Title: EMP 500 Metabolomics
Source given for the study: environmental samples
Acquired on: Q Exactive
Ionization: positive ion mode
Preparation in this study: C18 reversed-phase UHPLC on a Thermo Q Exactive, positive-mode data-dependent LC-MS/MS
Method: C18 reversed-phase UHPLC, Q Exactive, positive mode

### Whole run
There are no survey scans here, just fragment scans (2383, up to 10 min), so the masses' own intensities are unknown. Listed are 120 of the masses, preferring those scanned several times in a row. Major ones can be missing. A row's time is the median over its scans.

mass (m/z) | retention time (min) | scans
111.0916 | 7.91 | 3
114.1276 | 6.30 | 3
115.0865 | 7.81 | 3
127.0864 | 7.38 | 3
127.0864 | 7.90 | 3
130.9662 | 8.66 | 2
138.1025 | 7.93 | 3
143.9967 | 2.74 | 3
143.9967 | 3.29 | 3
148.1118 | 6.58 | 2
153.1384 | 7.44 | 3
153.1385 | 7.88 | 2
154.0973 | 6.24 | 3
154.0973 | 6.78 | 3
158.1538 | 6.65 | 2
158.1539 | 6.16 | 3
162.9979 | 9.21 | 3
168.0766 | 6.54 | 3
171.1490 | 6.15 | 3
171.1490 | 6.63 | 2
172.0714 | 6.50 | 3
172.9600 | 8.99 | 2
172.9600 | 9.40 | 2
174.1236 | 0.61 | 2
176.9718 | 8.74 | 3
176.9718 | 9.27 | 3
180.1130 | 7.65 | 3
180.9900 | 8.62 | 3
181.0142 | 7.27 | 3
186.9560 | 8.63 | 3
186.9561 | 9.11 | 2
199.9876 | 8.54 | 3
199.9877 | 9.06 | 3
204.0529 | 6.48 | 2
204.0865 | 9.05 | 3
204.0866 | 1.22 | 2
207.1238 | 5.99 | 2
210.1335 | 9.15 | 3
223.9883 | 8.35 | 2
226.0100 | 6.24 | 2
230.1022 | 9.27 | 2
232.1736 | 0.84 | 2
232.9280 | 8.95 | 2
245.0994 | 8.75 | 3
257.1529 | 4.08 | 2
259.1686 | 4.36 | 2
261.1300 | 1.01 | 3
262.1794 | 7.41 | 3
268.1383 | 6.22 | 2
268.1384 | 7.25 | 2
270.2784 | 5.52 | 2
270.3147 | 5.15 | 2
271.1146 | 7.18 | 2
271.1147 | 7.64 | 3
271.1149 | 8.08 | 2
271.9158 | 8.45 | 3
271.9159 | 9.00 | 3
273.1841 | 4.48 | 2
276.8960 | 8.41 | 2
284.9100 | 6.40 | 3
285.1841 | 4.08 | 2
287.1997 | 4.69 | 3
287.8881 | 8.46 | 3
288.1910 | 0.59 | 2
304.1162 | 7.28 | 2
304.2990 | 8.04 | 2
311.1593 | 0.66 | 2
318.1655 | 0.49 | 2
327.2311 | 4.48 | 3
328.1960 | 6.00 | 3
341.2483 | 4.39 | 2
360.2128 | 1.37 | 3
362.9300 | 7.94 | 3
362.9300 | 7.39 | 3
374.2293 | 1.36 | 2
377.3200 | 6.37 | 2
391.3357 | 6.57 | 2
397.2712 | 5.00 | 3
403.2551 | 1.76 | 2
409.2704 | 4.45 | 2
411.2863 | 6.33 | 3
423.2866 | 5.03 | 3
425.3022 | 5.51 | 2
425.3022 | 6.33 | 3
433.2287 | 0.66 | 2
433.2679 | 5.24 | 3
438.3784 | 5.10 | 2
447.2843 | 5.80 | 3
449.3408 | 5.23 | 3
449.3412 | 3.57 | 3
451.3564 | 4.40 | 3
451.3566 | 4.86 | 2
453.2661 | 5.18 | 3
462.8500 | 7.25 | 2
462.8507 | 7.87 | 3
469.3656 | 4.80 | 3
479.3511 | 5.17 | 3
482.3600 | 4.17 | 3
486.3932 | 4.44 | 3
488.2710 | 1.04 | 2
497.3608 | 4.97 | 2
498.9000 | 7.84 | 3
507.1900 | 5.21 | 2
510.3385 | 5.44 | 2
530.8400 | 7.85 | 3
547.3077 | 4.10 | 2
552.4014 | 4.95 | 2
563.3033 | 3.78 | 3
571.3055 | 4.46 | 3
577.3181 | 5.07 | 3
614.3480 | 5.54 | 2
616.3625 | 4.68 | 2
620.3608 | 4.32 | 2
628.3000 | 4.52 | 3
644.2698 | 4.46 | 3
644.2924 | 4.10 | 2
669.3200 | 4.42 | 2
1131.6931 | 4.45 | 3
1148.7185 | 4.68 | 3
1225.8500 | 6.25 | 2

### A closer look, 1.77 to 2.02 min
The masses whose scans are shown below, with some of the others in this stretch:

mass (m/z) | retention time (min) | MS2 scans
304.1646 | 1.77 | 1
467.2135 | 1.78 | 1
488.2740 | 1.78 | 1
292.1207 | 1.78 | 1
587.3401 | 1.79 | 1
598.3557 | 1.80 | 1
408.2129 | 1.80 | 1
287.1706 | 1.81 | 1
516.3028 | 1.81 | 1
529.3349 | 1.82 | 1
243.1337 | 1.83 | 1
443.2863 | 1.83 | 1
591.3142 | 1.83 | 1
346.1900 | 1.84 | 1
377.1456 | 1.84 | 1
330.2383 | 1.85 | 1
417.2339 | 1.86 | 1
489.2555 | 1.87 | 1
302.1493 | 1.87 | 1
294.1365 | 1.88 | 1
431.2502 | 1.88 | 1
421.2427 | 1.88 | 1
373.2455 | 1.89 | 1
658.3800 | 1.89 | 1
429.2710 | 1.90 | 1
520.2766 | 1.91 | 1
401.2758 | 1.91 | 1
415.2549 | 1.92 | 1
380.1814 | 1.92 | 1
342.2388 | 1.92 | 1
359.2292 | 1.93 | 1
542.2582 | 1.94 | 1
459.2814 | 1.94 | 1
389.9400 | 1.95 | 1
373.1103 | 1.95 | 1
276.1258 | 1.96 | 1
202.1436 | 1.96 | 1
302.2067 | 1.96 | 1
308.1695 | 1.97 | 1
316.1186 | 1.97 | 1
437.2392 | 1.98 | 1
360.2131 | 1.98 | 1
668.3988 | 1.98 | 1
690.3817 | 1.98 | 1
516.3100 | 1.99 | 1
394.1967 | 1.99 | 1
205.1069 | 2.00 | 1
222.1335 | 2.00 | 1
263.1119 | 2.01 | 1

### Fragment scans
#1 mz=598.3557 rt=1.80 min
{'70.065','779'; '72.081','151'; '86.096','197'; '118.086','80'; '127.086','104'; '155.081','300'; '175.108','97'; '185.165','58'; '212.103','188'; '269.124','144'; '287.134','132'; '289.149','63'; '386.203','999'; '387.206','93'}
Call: Low-mass fragments fit 118.086 C5H12NO2+, 86.096 C5H12N+, 72.081 C4H10N+, 70.065 C4H8N+. Commonly read as 86.096 (leucine or isoleucine immonium), 70.065 (proline immonium), though other structures fit.

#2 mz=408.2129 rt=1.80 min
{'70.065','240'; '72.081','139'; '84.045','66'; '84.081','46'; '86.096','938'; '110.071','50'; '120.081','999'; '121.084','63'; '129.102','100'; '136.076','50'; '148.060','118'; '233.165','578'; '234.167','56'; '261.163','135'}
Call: Likely formula C20H29N3O6 ([M+H]+, ion C20H30N3O6+). Likely class: Polypeptides.
Candidates for C20H29N3O6 [M+H]+, with the chance of each:
  0.28 Leu-Phe-Glu, CC(C)CC(N)C(=O)NC(Cc1ccccc1)C(=O)NC(CCC(=O)O)C(=O)O
  0.17 Ile-Phe-Glu, CCC(C)C(N)C(=O)NC(Cc1ccccc1)C(=O)NC(CCC(=O)O)C(=O)O
  0.55 something else

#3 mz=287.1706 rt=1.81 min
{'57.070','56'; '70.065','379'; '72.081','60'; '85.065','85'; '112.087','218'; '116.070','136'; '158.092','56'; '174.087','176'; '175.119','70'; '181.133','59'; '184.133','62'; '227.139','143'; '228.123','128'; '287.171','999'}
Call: Likely formula C12H22N4O4 ([M+H]+, ion C12H23N4O4+).

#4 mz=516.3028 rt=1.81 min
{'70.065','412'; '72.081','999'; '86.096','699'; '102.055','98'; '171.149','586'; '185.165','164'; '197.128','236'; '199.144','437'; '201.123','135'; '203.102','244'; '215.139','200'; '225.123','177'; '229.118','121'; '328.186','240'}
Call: Likely formula C23H41N5O8 ([M+H]+, ion C23H42N5O8+). Likely class: Carboxylic acids and derivatives.

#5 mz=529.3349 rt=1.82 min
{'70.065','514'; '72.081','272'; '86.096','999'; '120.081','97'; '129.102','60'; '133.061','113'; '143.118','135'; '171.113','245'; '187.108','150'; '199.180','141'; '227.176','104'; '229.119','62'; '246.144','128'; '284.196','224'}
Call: Tentative composition C24H45N6O7+. A better scan would help confirm this.

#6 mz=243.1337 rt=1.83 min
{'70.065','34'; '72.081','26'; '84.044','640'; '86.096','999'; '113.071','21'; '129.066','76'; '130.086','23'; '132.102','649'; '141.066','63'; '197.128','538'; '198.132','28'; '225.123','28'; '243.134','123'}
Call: Peaks explained: 197.128 C10H17N2O2+, 132.102 C6H14NO2+, 129.066 C5H9N2O2+, 86.096 C5H12N+, 84.044 C4H6NO+, 70.065 C4H8N+. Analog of Pyroglutamylvaline (CC(C)C(NC(=O)C1CCC(=O)N1)C(=O)O); mass difference +14.0157, +CH2. Ion C11H19N2O4+, neutral C11H18N2O4. Probably one more CH2 (methylated form or homolog); the site is not known. The formula is firmer than the structure.

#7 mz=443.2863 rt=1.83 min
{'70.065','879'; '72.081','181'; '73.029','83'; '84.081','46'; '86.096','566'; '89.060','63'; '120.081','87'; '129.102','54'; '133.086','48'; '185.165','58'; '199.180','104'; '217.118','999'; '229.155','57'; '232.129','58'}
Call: Likely formula C21H38N4O6 ([M+H]+, ion C21H39N4O6+).
Candidates for C21H38N4O6 [M+H]+, with the chance of each:
  0.05 CCC(C)C(N)C(=O)NC(C(=O)N1CCCC1C(=O)NC(C(=O)O)C(C)O)C(C)CC (in silico)
  0.04 CCC(C)C(NC(=O)C(N)CC(C)C)C(=O)N1CCCC1C(=O)NC(C(=O)O)C(C)O (in silico)
  0.03 CCC(C)C(N)C(=O)NC(CC(C)C)C(=O)N1CCCC1C(=O)NC(C(=O)O)C(C)O (in silico)
  0.88 something else

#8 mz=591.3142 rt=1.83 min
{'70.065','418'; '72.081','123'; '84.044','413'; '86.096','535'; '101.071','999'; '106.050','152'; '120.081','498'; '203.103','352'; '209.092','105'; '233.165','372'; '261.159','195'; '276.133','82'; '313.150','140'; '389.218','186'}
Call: Likely formula C28H42N6O8 ([M+H]+, ion C28H43N6O8+).
Candidates for C28H42N6O8 [M+H]+, with the chance of each:
  0.13 CC(C)CC(N)C(=O)NC(Cc1ccccc1)C(=O)NC(CCC(N)=O)C(=O)N1CCCC1C(=O)NC(CO)C(=O)O (in silico)
  0.87 something else

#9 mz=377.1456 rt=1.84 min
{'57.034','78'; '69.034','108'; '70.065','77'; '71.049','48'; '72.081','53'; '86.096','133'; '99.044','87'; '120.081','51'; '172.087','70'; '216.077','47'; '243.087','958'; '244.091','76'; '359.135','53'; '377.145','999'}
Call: C17H20N4O6, [M+H]+: Riboflavin or an isomer (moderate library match). Cc1cc2nc3c(=O)[nH]c(=O)nc-3n(CC(O)C(O)C(O)CO)c2cc1C

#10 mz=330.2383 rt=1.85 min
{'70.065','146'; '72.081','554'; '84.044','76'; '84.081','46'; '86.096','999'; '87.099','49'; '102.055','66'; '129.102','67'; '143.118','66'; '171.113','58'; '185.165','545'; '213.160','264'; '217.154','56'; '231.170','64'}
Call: Likely formula C16H31N3O4 ([M+H]+, ion C16H32N3O4+).
Candidates for C16H31N3O4 [M+H]+, with the chance of each:
  0.11 Leu-Val-Val, CC(C)CC(N)C(=O)NC(C(=O)NC(C(=O)O)C(C)C)C(C)C
  0.05 Ile-Val-Val, CCC(C)C(N)C(=O)NC(C(=O)NC(C(=O)O)C(C)C)C(C)C
  0.05 Val-Ile-Val, CCC(C)C(NC(=O)C(N)C(C)C)C(=O)NC(C(=O)O)C(C)C
  0.03 Val-Leu-Val, CC(C)CC(NC(=O)C(N)C(C)C)C(=O)NC(C(=O)O)C(C)C
  0.76 something else

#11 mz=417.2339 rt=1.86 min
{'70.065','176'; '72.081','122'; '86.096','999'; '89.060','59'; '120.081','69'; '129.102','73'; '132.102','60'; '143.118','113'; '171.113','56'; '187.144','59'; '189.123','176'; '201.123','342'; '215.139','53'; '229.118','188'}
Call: Assigned ions: 229.118 C10H17N2O4+, 201.123 C9H17N2O3+, 86.096 C5H12N+. Likely formula C18H32N4O7 ([M+H]+, ion C18H33N4O7+).

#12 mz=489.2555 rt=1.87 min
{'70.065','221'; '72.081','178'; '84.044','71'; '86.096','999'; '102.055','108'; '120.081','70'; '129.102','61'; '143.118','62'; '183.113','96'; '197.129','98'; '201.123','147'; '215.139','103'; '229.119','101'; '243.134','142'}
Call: Likely formula C21H36N4O9 ([M+H]+, ion C21H37N4O9+). A better scan would help confirm this.

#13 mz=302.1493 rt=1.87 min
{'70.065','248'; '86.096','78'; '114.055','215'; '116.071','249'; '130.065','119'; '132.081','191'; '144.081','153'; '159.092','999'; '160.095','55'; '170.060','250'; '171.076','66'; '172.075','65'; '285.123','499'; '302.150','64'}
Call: Formula C16H19N3O3, ion [M+H]+. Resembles trp-pro (NC(Cc1c[nH]c2ccccc12)C(=O)N1CCCC1C(=O)O) but not peak for peak; possibly an isomer.

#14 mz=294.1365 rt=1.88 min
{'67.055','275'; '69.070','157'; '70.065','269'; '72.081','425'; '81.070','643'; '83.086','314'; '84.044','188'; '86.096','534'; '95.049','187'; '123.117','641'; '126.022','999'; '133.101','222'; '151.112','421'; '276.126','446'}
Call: Losses from the precursor: H2O to 276.126. Likely formula C12H23NO5S ([M+H]+, ion C12H24NO5S+).

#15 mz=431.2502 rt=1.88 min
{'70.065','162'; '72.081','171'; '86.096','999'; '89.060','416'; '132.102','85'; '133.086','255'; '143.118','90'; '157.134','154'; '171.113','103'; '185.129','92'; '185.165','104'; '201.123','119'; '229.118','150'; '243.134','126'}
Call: Likely formula C19H34N4O7 ([M+H]+, ion C19H35N4O7+). A better scan would help confirm this.

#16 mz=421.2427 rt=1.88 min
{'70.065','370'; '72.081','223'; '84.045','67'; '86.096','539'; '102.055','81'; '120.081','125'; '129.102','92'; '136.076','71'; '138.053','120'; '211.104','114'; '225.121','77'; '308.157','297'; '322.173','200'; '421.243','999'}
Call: Likely formula C19H34N4O5 ([M+Na]+, ion C19H34N4NaO5+).
Candidates for C19H34N4O5 [M+Na]+, with the chance of each:
  0.07 Ile-Gly-Leu-Pro, CCC(C)C(N)C(=O)NCC(=O)NC(CC(C)C)C(=O)N1CCCC1C(=O)O
  0.06 CCC(C)C(N)C(=O)NCC(=O)NC(C(=O)N1CCCC1C(=O)O)C(C)CC (in silico)
  0.03 CCC(C)C(NC(=O)CNC(=O)C(N)CC(C)C)C(=O)N1CCCC1C(=O)O (in silico)
  0.84 something else

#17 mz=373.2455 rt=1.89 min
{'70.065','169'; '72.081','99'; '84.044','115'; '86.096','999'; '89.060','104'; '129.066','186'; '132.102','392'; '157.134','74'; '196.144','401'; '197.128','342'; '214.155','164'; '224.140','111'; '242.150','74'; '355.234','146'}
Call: Losses from the precursor: H2O to 355.234. Likely formula C17H32N4O5 ([M+H]+, ion C17H33N4O5+). A better scan would help confirm this.

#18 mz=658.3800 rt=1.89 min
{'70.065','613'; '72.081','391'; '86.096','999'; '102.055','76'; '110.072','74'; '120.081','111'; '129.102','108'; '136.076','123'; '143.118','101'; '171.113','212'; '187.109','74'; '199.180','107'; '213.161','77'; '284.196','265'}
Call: Low-mass fragments fit 129.102 C6H13N2O+, 120.081 C8H10N+, 86.096 C5H12N+, 72.081 C4H10N+, 70.065 C4H8N+. Commonly read as 86.096 (leucine or isoleucine immonium), 70.065 (proline immonium), though other structures fit.

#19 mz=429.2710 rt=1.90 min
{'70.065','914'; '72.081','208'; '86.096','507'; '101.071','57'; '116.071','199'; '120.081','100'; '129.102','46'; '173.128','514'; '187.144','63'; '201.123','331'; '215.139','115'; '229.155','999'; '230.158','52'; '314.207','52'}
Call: Likely formula C20H36N4O6 ([M+H]+, ion C20H37N4O6+).
Candidates for C20H36N4O6 [M+H]+, with the chance of each:
  0.09 CCC(C)C(NC(=O)C1CCCN1C(=O)C(NC(=O)C(N)C(C)O)C(C)C)C(=O)O (in silico)
  0.03 CC(C)CC(NC(=O)C1CCCN1C(=O)C(NC(=O)C(N)C(C)O)C(C)C)C(=O)O (in silico)
  0.88 something else

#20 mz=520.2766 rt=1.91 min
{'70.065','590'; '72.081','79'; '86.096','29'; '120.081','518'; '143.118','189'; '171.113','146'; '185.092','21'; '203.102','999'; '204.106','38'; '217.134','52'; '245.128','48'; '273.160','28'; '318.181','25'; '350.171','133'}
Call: Likely formula C25H37N5O7 ([M+H]+, ion C25H38N5O7+).
Candidates for C25H37N5O7 [M+H]+, with the chance of each:
  0.14 CC(N)C(=O)NC(C(=O)NC(Cc1ccccc1)C(=O)N1CCCC1C(=O)NC(CO)C(=O)O)C(C)C (in silico)
  0.86 something else

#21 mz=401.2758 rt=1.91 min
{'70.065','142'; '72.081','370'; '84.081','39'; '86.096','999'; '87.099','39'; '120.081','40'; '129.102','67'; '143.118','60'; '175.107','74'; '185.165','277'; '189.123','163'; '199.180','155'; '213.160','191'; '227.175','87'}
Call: Assigned ions: 213.160 C11H21N2O2+, 199.180 C11H23N2O+, 189.123 C8H17N2O3+, 185.165 C10H21N2O+, 86.096 C5H12N+, 72.081 C4H10N+. Likely formula C19H36N4O5 ([M+H]+, ion C19H37N4O5+). Likely class: Polypeptides.

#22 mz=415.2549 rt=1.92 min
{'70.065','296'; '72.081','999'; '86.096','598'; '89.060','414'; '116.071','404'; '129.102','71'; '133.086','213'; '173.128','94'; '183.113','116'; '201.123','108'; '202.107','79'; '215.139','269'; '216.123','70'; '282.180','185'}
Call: Fragment formulas: 86.096 C5H12N+, 72.081 C4H10N+. Likely formula C19H34N4O6 ([M+H]+, ion C19H35N4O6+).

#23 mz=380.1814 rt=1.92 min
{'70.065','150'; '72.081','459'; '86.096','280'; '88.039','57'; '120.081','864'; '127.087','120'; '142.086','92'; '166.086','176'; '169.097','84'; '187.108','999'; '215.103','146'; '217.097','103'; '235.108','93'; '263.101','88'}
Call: Assigned ions: 187.108 C8H15N2O3+, 120.081 C8H10N+, 72.081 C4H10N+. [M+H]+ of C18H25N3O6; a weak lead is Asp-Val-Phe, CC(C)C(NC(=O)C(N)CC(=O)O)C(=O)NC(Cc1ccccc1)C(=O)O or something close to it.

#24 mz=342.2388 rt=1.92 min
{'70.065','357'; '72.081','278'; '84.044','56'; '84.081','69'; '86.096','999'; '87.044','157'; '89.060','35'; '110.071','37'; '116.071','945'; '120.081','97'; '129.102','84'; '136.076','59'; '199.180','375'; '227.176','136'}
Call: [M+H]+ of C17H31N3O4; a weak lead is Ile-Ile-Pro, CCC(C)C(N)C(=O)NC(C(=O)N1CCCC1C(=O)O)C(C)CC or something close to it. Likely class: Carboxylic acids and derivatives.
Candidates for C17H31N3O4 [M+H]+, with the chance of each:
  0.25 Ile-Ile-Pro, CCC(C)C(N)C(=O)NC(C(=O)N1CCCC1C(=O)O)C(C)CC
  0.08 Ile-Leu-Pro, CCC(C)C(N)C(=O)NC(CC(C)C)C(=O)N1CCCC1C(=O)O
  0.05 Leu-Ile-Pro, CCC(C)C(NC(=O)C(N)CC(C)C)C(=O)N1CCCC1C(=O)O
  0.05 Leu-Leu-Pro, CC(C)CC(N)C(=O)NC(CC(C)C)C(=O)N1CCCC1C(=O)O
  0.57 something else

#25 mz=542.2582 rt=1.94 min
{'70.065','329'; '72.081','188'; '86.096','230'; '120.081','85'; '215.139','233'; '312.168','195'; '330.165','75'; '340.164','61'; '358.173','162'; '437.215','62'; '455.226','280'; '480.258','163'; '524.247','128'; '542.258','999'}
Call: Appears at about the same time as scan 20, and the two masses fit one molecule, C25H37N5O7, as [M+H]+ there and [M+Na]+ here. So this ion is probably C25H37N5NaO7+.

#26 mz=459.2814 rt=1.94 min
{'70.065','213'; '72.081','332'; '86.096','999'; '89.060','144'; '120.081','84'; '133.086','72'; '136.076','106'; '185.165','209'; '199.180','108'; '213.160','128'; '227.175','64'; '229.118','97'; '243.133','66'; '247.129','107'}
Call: The ion is C21H39N4O7+.

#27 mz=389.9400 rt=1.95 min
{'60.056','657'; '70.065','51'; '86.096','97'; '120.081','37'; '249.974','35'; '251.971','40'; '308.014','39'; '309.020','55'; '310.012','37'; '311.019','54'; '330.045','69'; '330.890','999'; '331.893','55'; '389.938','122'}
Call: Low-mass fragments fit 86.096 C5H12N+, 70.065 C4H8N+. Candidate ion formulas, none certain: C13H11BrCl2N3O2+, score 0.23.

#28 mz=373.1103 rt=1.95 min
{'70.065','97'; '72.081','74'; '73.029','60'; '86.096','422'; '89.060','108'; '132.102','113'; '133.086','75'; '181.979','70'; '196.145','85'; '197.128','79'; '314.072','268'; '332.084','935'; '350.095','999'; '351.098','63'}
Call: Low-mass fragments fit 133.086 C6H13O3+, 132.102 C6H14NO2+, 89.060 C4H9O2+, 86.096 C5H12N+, 70.065 C4H8N+. Commonly read as 86.096 (leucine or isoleucine immonium), though other structures fit.

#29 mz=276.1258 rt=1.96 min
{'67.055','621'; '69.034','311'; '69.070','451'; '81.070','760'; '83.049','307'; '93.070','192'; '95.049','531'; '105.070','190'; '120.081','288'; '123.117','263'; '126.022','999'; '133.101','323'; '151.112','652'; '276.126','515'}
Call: Comes out with scan 14, and the two masses fit one molecule, C12H23NO5S, as [M+H]+ there and [M+H-H2O]+ here. From this scan alone: Peaks explained: 151.112 C10H15O+, 126.022 C2H8NO3S+, 81.070 C6H9+, 67.055 C5H7+. A weak lead: FA 10:2 amide of taurine, C12H21NO4S, [M+H]+.

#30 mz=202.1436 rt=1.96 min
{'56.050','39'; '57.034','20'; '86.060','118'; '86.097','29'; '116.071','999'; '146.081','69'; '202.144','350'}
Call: Tentative composition C10H20NO3+. Another ion of the same compound would help confirm this.

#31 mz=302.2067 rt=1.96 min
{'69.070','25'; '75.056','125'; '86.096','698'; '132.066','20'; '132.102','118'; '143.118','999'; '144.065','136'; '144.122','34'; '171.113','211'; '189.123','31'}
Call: Assigned product ions: 171.113 C8H15N2O2+, 144.065 C6H10NO3+, 143.118 C7H15N2O+, 86.096 C5H12N+. Likely formula C14H27N3O4 ([M+H]+, ion C14H28N3O4+).
Candidates for C14H27N3O4 [M+H]+, with the chance of each:
  0.17 Gly-Ile-Ile, CCC(C)C(NC(=O)C(NC(=O)CN)C(C)CC)C(=O)O
  0.05 Gly-Leu-Ile, CCC(C)C(NC(=O)C(CC(C)C)NC(=O)CN)C(=O)O
  0.04 Gly-Ile-Leu, CCC(C)C(NC(=O)CN)C(=O)NC(CC(C)C)C(=O)O
  0.74 something else

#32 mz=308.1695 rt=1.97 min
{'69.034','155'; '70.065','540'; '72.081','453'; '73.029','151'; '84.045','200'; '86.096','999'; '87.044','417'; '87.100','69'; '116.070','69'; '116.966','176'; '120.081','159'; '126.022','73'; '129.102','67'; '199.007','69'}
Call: Tentative composition C13H26NO7+.

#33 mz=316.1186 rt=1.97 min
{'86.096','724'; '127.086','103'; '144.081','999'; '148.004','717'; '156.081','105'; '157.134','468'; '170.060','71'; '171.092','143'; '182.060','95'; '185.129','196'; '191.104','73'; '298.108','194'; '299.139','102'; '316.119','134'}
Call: Losses from the precursor: H2O to 298.108. Low-mass fragments fit 171.092 C11H11N2+, 157.134 C8H17N2O+, 156.081 C11H10N+, 144.081 C10H10N+, 86.096 C5H12N+. Commonly read as 86.096 (leucine or isoleucine immonium), though other structures fit.

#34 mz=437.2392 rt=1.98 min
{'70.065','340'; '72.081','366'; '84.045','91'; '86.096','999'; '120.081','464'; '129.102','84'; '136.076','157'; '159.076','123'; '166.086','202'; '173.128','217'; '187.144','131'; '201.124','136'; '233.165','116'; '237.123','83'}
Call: Low-mass fragments fit 136.076 C8H10NO+, 120.081 C8H10N+, 86.096 C5H12N+, 72.081 C4H10N+, 70.065 C4H8N+. Commonly read as 136.076 (tyrosine immonium), 120.081 (phenylalanine immonium), 86.096 (leucine or isoleucine immonium), though other structures fit. Candidate ion formulas, none certain: C21H33N4O6+, score 0.20.

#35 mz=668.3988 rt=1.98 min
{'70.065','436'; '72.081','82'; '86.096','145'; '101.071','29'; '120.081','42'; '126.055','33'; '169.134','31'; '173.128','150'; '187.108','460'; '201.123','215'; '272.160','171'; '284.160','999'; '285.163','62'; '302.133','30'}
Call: Low-mass fragments fit 86.096 C5H12N+, 72.081 C4H10N+, 70.065 C4H8N+. Commonly read as 70.065 (proline immonium), though other structures fit.

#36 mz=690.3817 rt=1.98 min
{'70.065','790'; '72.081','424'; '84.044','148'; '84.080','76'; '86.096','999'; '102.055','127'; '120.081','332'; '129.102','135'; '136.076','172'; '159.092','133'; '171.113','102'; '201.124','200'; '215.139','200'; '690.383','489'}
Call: Low-mass fragments fit 120.081 C8H10N+, 86.096 C5H12N+, 84.044 C4H6NO+, 72.081 C4H10N+, 70.065 C4H8N+. Commonly read as 120.081 (phenylalanine immonium), 86.096 (leucine or isoleucine immonium), 70.065 (proline immonium), though other structures fit.

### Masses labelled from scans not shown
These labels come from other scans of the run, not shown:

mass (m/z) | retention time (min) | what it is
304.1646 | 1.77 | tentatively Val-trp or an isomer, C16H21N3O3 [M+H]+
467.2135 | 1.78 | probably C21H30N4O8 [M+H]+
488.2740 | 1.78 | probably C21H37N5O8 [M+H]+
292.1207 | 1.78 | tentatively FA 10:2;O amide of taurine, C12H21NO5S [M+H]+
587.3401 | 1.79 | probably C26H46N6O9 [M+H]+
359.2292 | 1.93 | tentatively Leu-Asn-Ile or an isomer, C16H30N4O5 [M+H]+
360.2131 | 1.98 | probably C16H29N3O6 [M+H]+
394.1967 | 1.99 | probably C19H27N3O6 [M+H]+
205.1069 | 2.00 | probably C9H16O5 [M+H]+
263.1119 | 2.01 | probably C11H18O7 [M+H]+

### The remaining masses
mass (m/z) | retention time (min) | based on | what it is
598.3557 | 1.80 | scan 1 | unknown
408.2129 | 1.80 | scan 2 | probably C20H29N3O6 [M+H]+
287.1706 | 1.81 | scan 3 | probably C12H22N4O4 [M+H]+
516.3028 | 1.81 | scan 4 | probably C23H41N5O8 [M+H]+
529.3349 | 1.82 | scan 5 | tentatively C24H45N6O7+
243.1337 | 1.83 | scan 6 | C11H19N2O4+
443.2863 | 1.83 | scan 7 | probably C21H38N4O6 [M+H]+
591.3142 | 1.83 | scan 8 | probably C28H42N6O8 [M+H]+
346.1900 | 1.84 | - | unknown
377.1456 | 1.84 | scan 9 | tentatively Riboflavin or an isomer, C17H20N4O6 [M+H]+
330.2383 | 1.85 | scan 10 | probably C16H31N3O4 [M+H]+
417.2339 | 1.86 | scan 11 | probably C18H32N4O7 [M+H]+
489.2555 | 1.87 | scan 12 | probably C21H36N4O9 [M+H]+
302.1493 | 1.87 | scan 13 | tentatively trp-pro or an isomer, C16H19N3O3 [M+H]+
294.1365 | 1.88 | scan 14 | probably C12H23NO5S [M+H]+
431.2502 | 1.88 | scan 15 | probably C19H34N4O7 [M+H]+
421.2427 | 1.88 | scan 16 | probably C19H34N4O5 [M+Na]+
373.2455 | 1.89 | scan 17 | probably C17H32N4O5 [M+H]+
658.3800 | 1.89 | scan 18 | unknown
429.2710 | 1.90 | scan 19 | probably C20H36N4O6 [M+H]+
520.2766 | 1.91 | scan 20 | probably C25H37N5O7 [M+H]+
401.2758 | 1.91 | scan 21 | probably C19H36N4O5 [M+H]+
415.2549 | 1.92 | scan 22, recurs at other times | probably C19H34N4O6 [M+H]+ (perhaps background, or a peak's tail)
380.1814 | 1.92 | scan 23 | tentatively Asp-Val-Phe or an isomer, C18H25N3O6 [M+H]+
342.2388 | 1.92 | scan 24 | tentatively Ile-Ile-Pro or an isomer, C17H31N3O4 [M+H]+
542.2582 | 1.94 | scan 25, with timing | probably [M+Na]+ of the molecule that gives 520.2766 (C25H37N5O7)
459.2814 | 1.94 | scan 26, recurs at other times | C21H39N4O7+ (perhaps background, or a peak's tail)
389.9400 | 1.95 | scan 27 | unknown
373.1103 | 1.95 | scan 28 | unknown
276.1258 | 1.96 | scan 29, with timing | tentatively FA 10:2 amide of taurine, C12H21NO4S [M+H]+, though it may just be [M+H-H2O]+ of the molecule that gives 294.1365 (C12H23NO5S)
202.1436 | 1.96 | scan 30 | tentatively C10H20NO3+
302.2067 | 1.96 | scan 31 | probably C14H27N3O4 [M+H]+
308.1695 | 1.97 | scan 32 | tentatively C13H26NO7+
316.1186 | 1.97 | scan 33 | unknown
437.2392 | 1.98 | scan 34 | unknown
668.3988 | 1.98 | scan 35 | unknown
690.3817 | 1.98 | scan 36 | unknown
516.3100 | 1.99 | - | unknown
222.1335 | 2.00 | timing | probably [M+NH4]+ of the molecule that gives 205.1069 (C9H16O5)

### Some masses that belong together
- At 1.91 min, 2 masses probably come from one molecule, C25H37N5O7: 520.2766 [M+H]+ and 542.2582 [M+Na]+.
- At 2.00 min, 2 masses probably come from one molecule, C9H16O5: 205.1069 [M+H]+ and 222.1335 [M+NH4]+.